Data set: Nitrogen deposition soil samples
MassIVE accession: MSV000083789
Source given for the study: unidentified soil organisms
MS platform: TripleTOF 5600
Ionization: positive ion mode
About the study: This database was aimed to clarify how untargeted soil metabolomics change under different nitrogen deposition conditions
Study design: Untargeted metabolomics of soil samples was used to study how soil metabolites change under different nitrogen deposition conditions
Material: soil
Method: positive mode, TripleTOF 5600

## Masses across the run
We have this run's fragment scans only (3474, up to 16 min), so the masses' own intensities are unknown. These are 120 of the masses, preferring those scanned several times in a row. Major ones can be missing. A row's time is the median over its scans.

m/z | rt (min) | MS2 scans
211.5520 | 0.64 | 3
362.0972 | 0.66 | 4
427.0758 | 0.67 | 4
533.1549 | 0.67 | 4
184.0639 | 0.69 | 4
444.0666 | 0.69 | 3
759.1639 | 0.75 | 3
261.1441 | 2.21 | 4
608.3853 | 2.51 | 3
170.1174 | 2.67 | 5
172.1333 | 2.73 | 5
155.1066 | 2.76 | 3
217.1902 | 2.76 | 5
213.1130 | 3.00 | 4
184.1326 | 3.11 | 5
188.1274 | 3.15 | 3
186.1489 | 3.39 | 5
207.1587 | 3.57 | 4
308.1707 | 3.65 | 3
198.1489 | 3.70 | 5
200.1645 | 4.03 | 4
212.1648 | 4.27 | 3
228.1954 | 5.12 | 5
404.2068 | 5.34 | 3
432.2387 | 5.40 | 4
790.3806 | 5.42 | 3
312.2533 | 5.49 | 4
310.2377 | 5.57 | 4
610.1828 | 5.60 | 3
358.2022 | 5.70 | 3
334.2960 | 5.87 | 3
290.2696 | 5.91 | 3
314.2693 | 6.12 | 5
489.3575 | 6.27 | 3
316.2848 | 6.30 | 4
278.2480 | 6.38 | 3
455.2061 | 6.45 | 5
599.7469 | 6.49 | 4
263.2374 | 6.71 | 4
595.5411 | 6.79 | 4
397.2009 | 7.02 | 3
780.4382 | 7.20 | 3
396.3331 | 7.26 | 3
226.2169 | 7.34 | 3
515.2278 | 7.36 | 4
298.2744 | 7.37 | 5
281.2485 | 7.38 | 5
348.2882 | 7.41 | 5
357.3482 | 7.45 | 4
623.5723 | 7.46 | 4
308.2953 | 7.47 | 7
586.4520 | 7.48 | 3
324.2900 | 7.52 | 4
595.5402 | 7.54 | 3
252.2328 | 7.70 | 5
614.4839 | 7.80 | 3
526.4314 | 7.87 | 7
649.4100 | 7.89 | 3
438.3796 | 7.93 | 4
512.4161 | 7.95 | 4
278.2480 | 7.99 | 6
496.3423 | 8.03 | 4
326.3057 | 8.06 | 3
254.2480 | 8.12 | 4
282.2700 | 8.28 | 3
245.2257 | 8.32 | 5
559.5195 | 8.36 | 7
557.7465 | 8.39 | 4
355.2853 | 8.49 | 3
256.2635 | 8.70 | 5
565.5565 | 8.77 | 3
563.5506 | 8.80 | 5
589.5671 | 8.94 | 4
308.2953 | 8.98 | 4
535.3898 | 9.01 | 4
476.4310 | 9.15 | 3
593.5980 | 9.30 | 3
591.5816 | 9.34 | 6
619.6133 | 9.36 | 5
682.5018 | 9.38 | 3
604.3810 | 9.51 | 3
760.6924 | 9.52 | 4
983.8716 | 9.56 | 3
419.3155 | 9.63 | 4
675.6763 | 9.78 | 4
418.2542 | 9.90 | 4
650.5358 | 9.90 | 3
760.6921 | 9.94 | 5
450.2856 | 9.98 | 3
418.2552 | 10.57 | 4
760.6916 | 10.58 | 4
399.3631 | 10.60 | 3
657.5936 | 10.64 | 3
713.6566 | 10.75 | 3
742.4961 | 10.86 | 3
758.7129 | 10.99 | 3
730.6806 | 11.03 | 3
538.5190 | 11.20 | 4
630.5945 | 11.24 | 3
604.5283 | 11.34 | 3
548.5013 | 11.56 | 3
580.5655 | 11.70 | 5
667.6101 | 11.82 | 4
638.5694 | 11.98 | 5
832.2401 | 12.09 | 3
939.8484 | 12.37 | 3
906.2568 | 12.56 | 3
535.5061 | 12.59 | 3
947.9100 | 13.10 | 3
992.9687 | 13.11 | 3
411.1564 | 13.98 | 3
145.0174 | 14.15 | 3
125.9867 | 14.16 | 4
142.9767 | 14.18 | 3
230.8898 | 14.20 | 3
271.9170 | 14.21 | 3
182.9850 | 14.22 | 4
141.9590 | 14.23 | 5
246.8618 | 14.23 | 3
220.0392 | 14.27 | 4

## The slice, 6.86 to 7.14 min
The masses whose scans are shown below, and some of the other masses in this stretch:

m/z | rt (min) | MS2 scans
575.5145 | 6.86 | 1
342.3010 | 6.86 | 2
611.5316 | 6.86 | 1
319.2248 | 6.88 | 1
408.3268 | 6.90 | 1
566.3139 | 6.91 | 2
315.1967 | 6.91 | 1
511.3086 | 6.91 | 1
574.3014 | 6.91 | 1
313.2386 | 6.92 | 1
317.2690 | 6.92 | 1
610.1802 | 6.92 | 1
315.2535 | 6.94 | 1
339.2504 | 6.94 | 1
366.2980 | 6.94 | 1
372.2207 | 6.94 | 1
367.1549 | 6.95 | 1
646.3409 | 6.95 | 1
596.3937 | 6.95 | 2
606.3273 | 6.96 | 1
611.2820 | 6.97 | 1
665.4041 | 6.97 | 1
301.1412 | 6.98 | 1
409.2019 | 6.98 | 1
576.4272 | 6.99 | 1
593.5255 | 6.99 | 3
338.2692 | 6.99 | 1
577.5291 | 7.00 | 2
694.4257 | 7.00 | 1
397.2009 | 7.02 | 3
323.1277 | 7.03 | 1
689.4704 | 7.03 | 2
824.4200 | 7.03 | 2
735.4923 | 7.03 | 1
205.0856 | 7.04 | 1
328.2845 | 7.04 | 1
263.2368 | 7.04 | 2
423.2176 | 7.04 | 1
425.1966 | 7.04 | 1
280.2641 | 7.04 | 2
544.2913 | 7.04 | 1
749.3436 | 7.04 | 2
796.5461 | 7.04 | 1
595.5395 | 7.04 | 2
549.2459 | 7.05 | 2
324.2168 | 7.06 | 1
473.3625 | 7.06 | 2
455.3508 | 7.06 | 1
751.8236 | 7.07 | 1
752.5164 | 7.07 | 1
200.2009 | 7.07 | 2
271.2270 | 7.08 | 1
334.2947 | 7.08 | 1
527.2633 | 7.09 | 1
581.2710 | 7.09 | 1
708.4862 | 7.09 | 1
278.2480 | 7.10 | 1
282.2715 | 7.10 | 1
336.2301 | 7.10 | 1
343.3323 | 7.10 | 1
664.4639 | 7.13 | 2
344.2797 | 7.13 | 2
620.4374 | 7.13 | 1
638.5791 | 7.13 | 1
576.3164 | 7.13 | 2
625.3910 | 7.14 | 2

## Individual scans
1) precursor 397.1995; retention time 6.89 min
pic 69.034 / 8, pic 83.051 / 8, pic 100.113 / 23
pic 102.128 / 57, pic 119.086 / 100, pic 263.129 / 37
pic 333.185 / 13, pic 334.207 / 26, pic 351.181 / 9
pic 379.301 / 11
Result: Ion C24H29O5+, likely [M+H]+ of C24H28O5; structure open. A better scan would help confirm this. Estimated probability 0.78.
Candidates for C24H30O6 [M+H-H2O]+, with the chance of each: Dimethyldibenzylidene sorbitol, Cc1ccc(C2OC3COC(c4ccc(C)c(C)c4)OC3C(C(O)CO)O2)cc1C 0.17; Cc1ccc(C)c(C2OC3COC(c4cc(C)ccc4C)OC3C(C(O)CO)O2)c1 0.04; none of these 0.79
Annotated peaks: 69.034 C4H5O+; 119.086 C9H11+; 263.129 C15H19O4+; 333.185 C23H25O2+ loss of CH2O2 + H2O

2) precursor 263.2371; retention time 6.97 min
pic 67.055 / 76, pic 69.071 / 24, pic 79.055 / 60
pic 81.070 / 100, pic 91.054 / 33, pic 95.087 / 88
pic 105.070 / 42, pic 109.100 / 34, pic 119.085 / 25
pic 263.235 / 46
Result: Ion formula C18H31O+; adduct and structure open. Estimated probability 1.00. Likely class: Fatty Acyls.
Annotated peaks: 67.055 C5H7+; 69.071 C5H9+; 79.055 C6H7+; 81.070 C6H9+; 91.054 C7H7+; 95.087 C7H11+; 105.070 C8H9+; 109.100 C8H13+; 119.085 C9H11+; 263.235 C18H31O+ (precursor)

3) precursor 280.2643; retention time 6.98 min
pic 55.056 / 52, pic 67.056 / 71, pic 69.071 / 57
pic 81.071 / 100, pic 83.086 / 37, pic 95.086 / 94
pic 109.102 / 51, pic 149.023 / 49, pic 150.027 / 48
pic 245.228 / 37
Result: Ion formula C18H34NO+; adduct and structure open. Estimated probability 1.00. Likely class: Fatty Acyls.
Annotated peaks: 81.071 C6H9+; 83.086 C6H11+; 95.086 C7H11+; 109.102 C8H13+; 245.228 C18H29+ loss of H2O + NH3

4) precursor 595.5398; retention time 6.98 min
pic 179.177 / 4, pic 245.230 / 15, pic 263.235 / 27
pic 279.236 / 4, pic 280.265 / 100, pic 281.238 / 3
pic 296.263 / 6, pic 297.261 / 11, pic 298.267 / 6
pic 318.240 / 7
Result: Tentative composition C36H71N2O4+. Estimated probability 0.65.
Annotated peaks: 263.235 C13H31N2O3+; 280.265 C18H34NO+

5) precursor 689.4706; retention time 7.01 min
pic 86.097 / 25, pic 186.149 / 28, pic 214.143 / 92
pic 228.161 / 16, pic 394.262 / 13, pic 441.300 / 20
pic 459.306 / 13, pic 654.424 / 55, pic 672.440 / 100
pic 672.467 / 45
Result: Precursor loses NH3 to 672.440. By mass alone: 86.097 C5H12N+. Formula: undetermined. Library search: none.

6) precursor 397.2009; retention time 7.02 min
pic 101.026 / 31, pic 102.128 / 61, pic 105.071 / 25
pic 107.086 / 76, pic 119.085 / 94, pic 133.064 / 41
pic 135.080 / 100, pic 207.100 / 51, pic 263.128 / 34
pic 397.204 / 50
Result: Tentative composition C24H29O5+. Estimated probability 0.58.
Candidates for C24H30O6 [M+H-H2O]+, with the chance of each: Dimethyldibenzylidene sorbitol, Cc1ccc(C2OC3COC(c4ccc(C)c(C)c4)OC3C(C(O)CO)O2)cc1C 0.10; Cc1cc(C)cc(C2OC3COC(c4cc(C)cc(C)c4)OC3C(C(O)CO)O2)c1 0.03; none of these 0.87
Annotated peaks: 105.071 C8H9+; 107.086 C8H11+; 119.085 C9H11+; 133.064 C9H9O+; 135.080 C9H11O+; 263.128 C15H19O4+; 397.204 C24H29O5+ (precursor)

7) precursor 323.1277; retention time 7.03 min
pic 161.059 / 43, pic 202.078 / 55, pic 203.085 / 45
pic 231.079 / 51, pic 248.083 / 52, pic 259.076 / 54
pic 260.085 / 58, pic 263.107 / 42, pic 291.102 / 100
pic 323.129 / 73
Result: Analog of Terphenyllin (COc1cc(-c2ccc(O)cc2)c(OC)c(O)c1-c1ccc(O)cc1); mass difference -15.9949, -O. So [M+H]+ of C20H18O4. The link is tentative.
Annotated peaks: 161.059 C10H9O2+; 202.078 C16H10+•; 203.085 C16H11+; 231.079 C17H11O+ loss of C3H8O3; 248.083 C17H12O2+•; 259.076 C18H11O2+; 260.085 C18H12O2+•; 263.107 C18H15O2+ loss of C2H4O2; 291.102 C19H15O3+ loss of CH4O; 323.129 C20H19O4+ (precursor)

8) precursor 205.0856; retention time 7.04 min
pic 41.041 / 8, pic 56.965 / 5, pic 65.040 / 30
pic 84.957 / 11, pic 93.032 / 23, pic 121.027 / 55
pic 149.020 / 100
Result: Ion formula C12H13O3+; adduct and structure open. A better scan would help confirm this. Some main peaks are unassigned, so the spectrum may be mixed.

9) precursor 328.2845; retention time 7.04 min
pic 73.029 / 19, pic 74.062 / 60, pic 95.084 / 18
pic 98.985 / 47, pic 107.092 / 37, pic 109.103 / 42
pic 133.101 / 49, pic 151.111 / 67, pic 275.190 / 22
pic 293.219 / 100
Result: Ion formula C19H38NO3+; adduct and structure open. Some main peaks are unassigned, so the spectrum may be mixed.

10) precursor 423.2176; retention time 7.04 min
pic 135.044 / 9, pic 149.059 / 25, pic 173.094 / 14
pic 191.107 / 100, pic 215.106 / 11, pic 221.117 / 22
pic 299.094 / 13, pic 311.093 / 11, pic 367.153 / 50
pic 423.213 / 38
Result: [M+H]+ of C26H30O5; a weak lead is 1-Methoxyficifolinol, COc1c(CC=C(C)C)c(O)cc2c1C1Oc3cc(O)c(CC=C(C)C)cc3C1CO2 or something close to it. Estimated probability 0.51. Likely class: Isoflavonoids.
Candidates for C26H30O5 [M+H]+, with the chance of each: 1-Methoxyficifolinol, COc1c(CC=C(C)C)c(O)cc2c1C1Oc3cc(O)c(CC=C(C)C)cc3C1CO2 0.18; COc1c2c(cc(O)c1CC=C(C)C)OCC(c1ccc(O)c(CC=C(C)C)c1O)=C2 0.05; none of these 0.77
Annotated peaks: 135.044 C8H7O2+; 149.059 C9H9O2+; 191.107 C12H15O2+; 215.106 C14H15O2+; 221.117 C13H17O3+; 299.094 C17H15O5+; 311.093 C18H15O5+; 367.153 C22H23O5+ loss of C4H8; 423.213 C26H31O5+ (precursor)

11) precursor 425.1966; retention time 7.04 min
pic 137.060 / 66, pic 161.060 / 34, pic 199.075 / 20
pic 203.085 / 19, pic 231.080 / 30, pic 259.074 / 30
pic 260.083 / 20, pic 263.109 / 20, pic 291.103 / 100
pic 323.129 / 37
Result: Ion C25H29O6+, likely [M+H]+ of C25H28O6; structure open. Estimated probability 0.75. Likely class: 2-arylbenzofuran flavonoids.
Candidates for C25H30O7 [M+H-H2O]+, with the chance of each: COc1cc(C2Oc3c(OC)cc(C=CCO)cc3C2COC(=O)CC(C)C)ccc1O (in silico) 0.11; none of these 0.89
Annotated peaks: 137.060 C8H9O2+; 161.060 C10H9O2+; 199.075 C13H11O2+; 203.085 C16H11+; 231.080 C17H11O+; 260.083 C18H12O2+•; 263.109 C18H15O2+; 291.103 C19H15O3+; 323.129 C20H19O4+

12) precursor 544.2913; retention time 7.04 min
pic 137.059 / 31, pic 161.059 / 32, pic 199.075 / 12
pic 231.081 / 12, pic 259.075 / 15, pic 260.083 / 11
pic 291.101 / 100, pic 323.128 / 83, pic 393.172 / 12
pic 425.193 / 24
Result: Ion C30H42NO8+, likely [M+NH4]+ of C30H38O8; structure open. Estimated probability 0.99. Likely class: 2-arylbenzofuran flavonoids.
Candidates for C30H38O8 [M+NH4]+, with the chance of each: COc1cc(C2Oc3c(OC)cc(C=CCOC(=O)CC(C)C)cc3C2COC(=O)CC(C)C)ccc1O 0.49; none of these 0.51
Annotated peaks: 137.059 C8H9O2+; 161.059 C10H9O2+; 199.075 C13H11O2+; 231.081 C17H11O+; 259.075 C18H11O2+; 260.083 C18H12O2+•; 291.101 C19H15O3+; 323.128 C20H19O4+; 425.193 C25H29O6+

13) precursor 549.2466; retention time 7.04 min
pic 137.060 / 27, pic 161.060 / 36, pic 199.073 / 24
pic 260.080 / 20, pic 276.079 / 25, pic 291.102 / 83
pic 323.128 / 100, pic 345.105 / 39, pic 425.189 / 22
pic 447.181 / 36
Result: Appears at about the same time as scan 12, and together they fit one molecule, C30H38O8, as [M+NH4]+ there and [M+Na]+ here. Likely COc1cc(C2Oc3c(OC)cc(C=CCOC(=O)CC(C)C)cc3C2COC(=O)CC(C)C)ccc1O (C30H38O8, [M+Na]+). Estimated probability 0.74. Likely class: 2-arylbenzofuran flavonoids.
Candidates for C30H38O8 [M+Na]+, with the chance of each: COc1cc(C2Oc3c(OC)cc(C=CCOC(=O)CC(C)C)cc3C2COC(=O)CC(C)C)ccc1O 0.74; none of these 0.26
Annotated peaks: 137.060 C8H9O2+; 161.060 C10H9O2+; 199.073 C11H12NaO2+; 260.080 C16H13NaO2+•; 276.079 C18H12O3+•; 323.128 C20H19O4+

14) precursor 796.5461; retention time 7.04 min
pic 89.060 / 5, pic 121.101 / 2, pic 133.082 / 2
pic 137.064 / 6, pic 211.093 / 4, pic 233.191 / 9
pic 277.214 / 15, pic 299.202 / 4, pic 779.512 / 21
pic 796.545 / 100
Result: Tentatively Triton X-100.13, CC(C)(C)CC(C)(C)c1ccc(OCCOCCOCCOCCOCCOCCOCCOCCOCCOCCOCCOCCOCCO)cc1 (C40H74O14, [M+NH4]+). A better scan would help confirm this. Estimated probability 0.57.
Candidates for C40H74O14 [M+NH4]+, with the chance of each: Triton X-100.13, CC(C)(C)CC(C)(C)c1ccc(OCCOCCOCCOCCOCCOCCOCCOCCOCCOCCOCCOCCOCCO)cc1 0.57; none of these 0.43
Annotated peaks: 89.060 C4H9O2+; 121.101 C9H13+; 233.191 C16H25O+; 277.214 C18H29O2+; 299.202 C20H27O2+; 779.512 C40H75O14+ loss of NH3; 796.545 C40H78NO14+ (precursor)

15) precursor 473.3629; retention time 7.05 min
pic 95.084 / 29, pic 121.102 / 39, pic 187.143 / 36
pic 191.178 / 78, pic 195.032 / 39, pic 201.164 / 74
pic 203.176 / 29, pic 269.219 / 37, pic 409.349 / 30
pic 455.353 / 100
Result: Ion formula C30H49O4+; adduct and structure open. Some main peaks are unassigned, so the spectrum may be mixed.

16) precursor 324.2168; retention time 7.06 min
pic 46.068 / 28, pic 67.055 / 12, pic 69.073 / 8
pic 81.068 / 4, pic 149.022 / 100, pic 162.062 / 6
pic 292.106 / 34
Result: Tentative composition C18H30NO4+. Estimated probability 0.74. Likely class: Benzene and substituted derivatives.
Annotated peaks: 67.055 C5H7+; 149.022 C8H5O3+

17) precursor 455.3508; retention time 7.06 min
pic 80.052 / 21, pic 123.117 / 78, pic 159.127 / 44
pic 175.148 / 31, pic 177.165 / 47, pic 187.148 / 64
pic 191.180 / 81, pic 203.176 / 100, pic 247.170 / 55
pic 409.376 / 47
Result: Ion formula C30H47O3+; adduct and structure open. Estimated probability 0.94. Likely class: Prenol lipids.
Candidates for C30H48O4 [M+H-H2O]+, with the chance of each: CC(C)C1(O)CCC2(C(=O)O)CCC3(C)C(=CCC4C5(C)CCC(O)C(C)(C)C5CCC43C)C21 0.16; Echinocystic acid, CC1(C)CCC2(C(=O)O)C(O)CC3(C)C(=CCC4C5(C)CCC(O)C(C)(C)C5CCC43C)C2C1 0.15; Triptotriterpenic acid A, CC1(C(=O)O)CC(O)C2(C)CCC3(C)C(=CCC4C5(C)CCC(O)C(C)(C)C5CCC43C)C2C1 0.08; Pomolic acid, CC1CCC2(C(=O)O)CCC3(C)C(=CCC4C5(C)CCC(O)C(C)(C)C5CCC43C)C2C1(C)O 0.05; none of these 0.56
Annotated peaks: 123.117 C9H15+; 175.148 C13H19+; 177.165 C13H21+; 187.148 C14H19+; 191.180 C14H23+; 247.170 C16H23O2+

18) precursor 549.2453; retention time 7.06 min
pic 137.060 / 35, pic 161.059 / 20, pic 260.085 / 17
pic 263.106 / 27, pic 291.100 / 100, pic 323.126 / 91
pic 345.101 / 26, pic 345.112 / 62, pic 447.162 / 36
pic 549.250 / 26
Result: Elutes with scan 12, and together they fit one molecule, C30H38O8, as [M+NH4]+ there and [M+Na]+ here. Tentatively COc1cc(C2Oc3c(OC)cc(C=CCOC(=O)CC(C)C)cc3C2COC(=O)CC(C)C)ccc1O (C30H38O8, [M+Na]+). Estimated probability 0.70. Likely class: 2-arylbenzofuran flavonoids.
Candidates for C30H38O8 [M+Na]+, with the chance of each: COc1cc(C2Oc3c(OC)cc(C=CCOC(=O)CC(C)C)cc3C2COC(=O)CC(C)C)ccc1O 0.70; none of these 0.30
Annotated peaks: 137.060 C8H9O2+; 161.059 C10H9O2+; 345.112 C20H18NaO4+; 549.250 C30H38NaO8+ (precursor)

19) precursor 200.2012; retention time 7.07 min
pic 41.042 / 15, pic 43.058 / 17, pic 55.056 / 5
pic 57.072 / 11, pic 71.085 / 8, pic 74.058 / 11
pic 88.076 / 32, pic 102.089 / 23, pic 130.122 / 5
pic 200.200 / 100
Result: Ion formula C12H26NO+; adduct and structure open. A better scan would help confirm this.

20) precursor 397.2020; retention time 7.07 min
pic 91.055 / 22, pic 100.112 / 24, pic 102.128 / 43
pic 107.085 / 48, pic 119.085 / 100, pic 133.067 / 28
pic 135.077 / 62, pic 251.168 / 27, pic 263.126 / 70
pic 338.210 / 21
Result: By mass alone: 107.085 C8H11+, 102.128 C6H16N+, 100.112 C6H14N+, 91.055 C7H7+. Formula: undetermined. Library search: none.

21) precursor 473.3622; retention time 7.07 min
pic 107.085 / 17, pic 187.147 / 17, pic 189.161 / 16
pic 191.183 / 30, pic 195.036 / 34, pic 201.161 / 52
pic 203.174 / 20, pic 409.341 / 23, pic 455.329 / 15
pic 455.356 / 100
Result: Ion C30H49O4+, likely [M+H]+ of C30H48O4; structure open. Some main peaks are unassigned, so the spectrum may be mixed.

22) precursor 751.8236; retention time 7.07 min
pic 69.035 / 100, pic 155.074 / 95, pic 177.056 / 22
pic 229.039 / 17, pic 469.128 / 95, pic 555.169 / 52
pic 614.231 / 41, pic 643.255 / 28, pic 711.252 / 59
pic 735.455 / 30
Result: By mass alone: 69.035 C4H5O+. Formula: undetermined. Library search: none.

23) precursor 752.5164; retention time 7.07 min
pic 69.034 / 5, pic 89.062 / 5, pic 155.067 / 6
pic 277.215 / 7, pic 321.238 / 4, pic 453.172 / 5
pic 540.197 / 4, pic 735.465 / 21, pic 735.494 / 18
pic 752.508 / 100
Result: Formula: undetermined. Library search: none.

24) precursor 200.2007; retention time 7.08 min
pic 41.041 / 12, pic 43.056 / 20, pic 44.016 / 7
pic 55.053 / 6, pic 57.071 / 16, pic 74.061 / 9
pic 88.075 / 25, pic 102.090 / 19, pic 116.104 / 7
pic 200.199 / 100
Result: Ion formula C12H26NO+; adduct and structure open. A better scan would help confirm this.

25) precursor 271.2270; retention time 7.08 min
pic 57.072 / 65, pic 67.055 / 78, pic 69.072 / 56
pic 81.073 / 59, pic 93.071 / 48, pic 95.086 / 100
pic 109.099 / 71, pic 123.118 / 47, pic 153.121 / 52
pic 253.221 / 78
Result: Ion formula C16H31O3+; adduct and structure open. Some main peaks are unassigned, so the spectrum may be mixed.

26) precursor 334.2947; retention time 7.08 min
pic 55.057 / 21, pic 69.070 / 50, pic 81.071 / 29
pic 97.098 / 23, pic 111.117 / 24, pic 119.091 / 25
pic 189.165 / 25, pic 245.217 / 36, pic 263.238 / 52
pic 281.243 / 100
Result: Ion C18H40NO4+, likely [M+NH4]+ of C18H36O4; structure open.

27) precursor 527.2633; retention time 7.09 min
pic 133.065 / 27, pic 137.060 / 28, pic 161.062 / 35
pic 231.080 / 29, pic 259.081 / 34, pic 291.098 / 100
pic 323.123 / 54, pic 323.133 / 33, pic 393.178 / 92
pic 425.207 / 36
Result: Comes out with scan 13, and together they fit one molecule, C30H38O8, as [M+Na]+ there and [M+H]+ here. The ion is then C30H39O8+.

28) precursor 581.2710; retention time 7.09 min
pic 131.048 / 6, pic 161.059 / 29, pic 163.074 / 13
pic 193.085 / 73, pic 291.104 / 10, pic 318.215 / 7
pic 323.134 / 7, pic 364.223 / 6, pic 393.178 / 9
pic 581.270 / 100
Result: Tentatively COc1cc(C(OC)C(COC(=O)CC(C)C)Oc2ccc(C=CCOC(=O)CC(C)C)cc2OC)ccc1O (C31H42O9, [M+Na]+). Estimated probability 0.50.
Candidates for C31H42O9 [M+Na]+, with the chance of each: COc1cc(C(OC)C(COC(=O)CC(C)C)Oc2ccc(C=CCOC(=O)CC(C)C)cc2OC)ccc1O 0.50; none of these 0.50
Annotated peaks: 131.048 C9H7O+; 161.059 C10H9O2+; 163.074 C10H11O2+; 323.134 C13H23O9+; 581.270 C31H42NaO9+ (precursor)

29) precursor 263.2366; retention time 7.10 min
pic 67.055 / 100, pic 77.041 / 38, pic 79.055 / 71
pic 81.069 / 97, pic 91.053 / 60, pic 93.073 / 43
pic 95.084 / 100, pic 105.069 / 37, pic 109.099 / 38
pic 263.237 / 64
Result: Ion formula C18H31O+; adduct and structure open. This ion alone may not settle the call. Estimated probability 0.97.
Annotated peaks: 67.055 C5H7+; 79.055 C6H7+; 81.069 C6H9+; 91.053 C7H7+; 105.069 C8H9+; 263.237 C18H31O+ (precursor)

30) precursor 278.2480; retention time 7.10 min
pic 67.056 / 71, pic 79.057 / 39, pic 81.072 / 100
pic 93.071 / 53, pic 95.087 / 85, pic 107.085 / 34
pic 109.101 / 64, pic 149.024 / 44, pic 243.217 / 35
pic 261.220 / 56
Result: Tentative composition C18H32NO+. This ion alone may not settle the call.

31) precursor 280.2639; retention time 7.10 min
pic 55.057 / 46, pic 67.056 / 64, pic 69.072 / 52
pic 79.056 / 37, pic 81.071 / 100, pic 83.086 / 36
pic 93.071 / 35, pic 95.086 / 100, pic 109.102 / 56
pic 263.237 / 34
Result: Ion formula C18H34NO+; adduct and structure open. Estimated probability 1.00. Likely class: Fatty Acyls.
Annotated peaks: 81.071 C6H9+; 83.086 C6H11+; 93.071 C7H9+; 95.086 C7H11+; 109.102 C8H13+; 263.237 C18H31O+ loss of NH3

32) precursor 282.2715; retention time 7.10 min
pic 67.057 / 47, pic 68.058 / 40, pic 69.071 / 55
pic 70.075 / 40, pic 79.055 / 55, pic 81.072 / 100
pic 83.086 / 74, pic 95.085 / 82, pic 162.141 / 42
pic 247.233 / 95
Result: By mass alone: 79.055 C6H7+. Formula: undetermined. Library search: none.

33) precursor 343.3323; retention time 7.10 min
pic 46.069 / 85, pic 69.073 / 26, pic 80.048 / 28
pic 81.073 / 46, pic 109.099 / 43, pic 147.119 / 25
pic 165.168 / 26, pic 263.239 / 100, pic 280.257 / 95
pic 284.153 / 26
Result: Tentative composition C20H43N2O2+. Some main peaks are unassigned, so the spectrum may be mixed.

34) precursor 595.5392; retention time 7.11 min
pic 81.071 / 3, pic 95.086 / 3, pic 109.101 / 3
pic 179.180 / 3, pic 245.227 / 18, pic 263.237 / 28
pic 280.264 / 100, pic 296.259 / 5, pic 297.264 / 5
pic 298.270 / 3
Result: Tentative composition C36H71N2O4+. Estimated probability 0.65.
Annotated peaks: 245.227 C18H29+; 263.237 C18H31O+; 280.264 C18H34NO+; 296.259 C18H34NO2+

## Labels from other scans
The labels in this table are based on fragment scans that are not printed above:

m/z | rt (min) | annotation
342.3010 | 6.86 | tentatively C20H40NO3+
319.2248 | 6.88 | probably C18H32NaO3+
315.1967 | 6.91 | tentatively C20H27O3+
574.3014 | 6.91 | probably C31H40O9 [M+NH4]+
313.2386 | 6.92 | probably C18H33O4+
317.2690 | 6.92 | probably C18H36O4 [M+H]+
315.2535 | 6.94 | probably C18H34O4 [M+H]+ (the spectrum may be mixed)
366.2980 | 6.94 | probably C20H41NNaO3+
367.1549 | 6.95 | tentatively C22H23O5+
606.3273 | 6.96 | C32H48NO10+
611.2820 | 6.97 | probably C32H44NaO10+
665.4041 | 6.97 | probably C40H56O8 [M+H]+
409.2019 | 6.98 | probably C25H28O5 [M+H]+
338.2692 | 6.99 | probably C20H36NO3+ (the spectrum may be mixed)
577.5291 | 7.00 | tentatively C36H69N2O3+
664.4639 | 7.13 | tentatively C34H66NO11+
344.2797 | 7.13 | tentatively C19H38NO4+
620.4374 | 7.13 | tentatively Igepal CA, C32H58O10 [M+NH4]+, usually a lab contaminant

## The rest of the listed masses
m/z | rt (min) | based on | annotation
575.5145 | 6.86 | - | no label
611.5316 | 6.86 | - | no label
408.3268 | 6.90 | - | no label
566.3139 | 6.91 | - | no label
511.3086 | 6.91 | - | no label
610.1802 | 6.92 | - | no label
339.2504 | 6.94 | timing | probably [M+Na]+ of the molecule that gives 317.2690 (C18H36O4)
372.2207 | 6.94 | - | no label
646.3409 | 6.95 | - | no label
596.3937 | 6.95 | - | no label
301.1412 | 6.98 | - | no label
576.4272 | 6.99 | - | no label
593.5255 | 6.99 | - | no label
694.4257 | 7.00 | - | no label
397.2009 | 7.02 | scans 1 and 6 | probably C24H28O5 [M+H]+
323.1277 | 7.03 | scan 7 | probably C20H18O4 [M+H]+
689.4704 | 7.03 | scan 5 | no label
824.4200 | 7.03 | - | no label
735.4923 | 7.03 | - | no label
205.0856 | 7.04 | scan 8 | probably C12H13O3+ (the spectrum may be mixed)
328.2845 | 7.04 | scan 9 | probably C19H38NO3+ (the spectrum may be mixed)
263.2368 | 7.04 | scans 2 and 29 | C18H31O+
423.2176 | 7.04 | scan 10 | tentatively 1-Methoxyficifolinol or an isomer, C26H30O5 [M+H]+
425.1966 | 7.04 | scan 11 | probably C25H28O6 [M+H]+
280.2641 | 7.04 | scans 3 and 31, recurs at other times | C18H34NO+ (perhaps background, or a peak's tail)
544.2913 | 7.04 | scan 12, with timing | probably [M+NH4]+ of the molecule that gives 549.2459 (C30H38O8)
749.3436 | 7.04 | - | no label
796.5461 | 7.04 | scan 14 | tentatively Triton X-100.13, C40H74O14 [M+NH4]+, usually a lab contaminant
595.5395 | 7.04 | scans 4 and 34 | tentatively C36H71N2O4+
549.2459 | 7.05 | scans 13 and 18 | likely COc1cc(C2Oc3c(OC)cc(C=CCOC(=O)CC(C)C)cc3C2COC(=O)CC(C)C)ccc1O, C30H38O8 [M+Na]+
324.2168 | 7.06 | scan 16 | tentatively C18H30NO4+
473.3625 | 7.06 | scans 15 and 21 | probably C30H48O4 [M+H]+ (the spectrum may be mixed)
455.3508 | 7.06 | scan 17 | C30H47O3+
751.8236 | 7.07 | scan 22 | no label
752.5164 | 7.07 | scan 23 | no label
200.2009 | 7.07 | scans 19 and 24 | probably C12H26NO+
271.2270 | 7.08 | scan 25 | probably C16H31O3+ (the spectrum may be mixed)
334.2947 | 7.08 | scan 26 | probably C18H36O4 [M+NH4]+
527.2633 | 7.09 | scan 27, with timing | probably [M+H]+ of the molecule that gives 549.2459 (C30H38O8)
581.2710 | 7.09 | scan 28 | tentatively COc1cc(C(OC)C(COC(=O)CC(C)C)Oc2ccc(C=CCOC(=O)CC(C)C)cc2OC)ccc1O, C31H42O9 [M+Na]+
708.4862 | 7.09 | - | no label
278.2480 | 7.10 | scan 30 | tentatively C18H32NO+
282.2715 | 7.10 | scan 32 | no label
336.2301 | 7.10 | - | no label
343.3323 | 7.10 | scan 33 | tentatively C20H43N2O2+ (the spectrum may be mixed)
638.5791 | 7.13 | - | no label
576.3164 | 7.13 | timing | probably [M+NH4]+ of the molecule that gives 581.2710 (C31H42O9)
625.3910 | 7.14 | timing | probably [M+Na]+ of the molecule that gives 620.4374 (tentatively Igepal CA), usually a lab contaminant

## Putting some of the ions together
- At 6.92 min, 2 masses probably come from one molecule, C18H36O4: 317.2690 [M+H]+ and 339.2504 [M+Na]+.
- At 7.05 min, 3 masses probably come from one molecule, likely COc1cc(C2Oc3c(OC)cc(C=CCOC(=O)CC(C)C)cc3C2COC(=O)CC(C)C)ccc1O (C30H38O8): 549.2459 [M+Na]+, 527.2633 [M+H]+ and 544.2913 [M+NH4]+.
- At 7.09 min, 2 masses probably come from one molecule, tentatively COc1cc(C(OC)C(COC(=O)CC(C)C)Oc2ccc(C=CCOC(=O)CC(C)C)cc2OC)ccc1O (C31H42O9): 581.2710 [M+Na]+ and 576.3164 [M+NH4]+.
- At 7.13 min, 2 masses probably come from one molecule, tentatively Igepal CA (C32H58O10), usually a lab contaminant: 620.4374 [M+NH4]+ and 625.3910 [M+Na]+.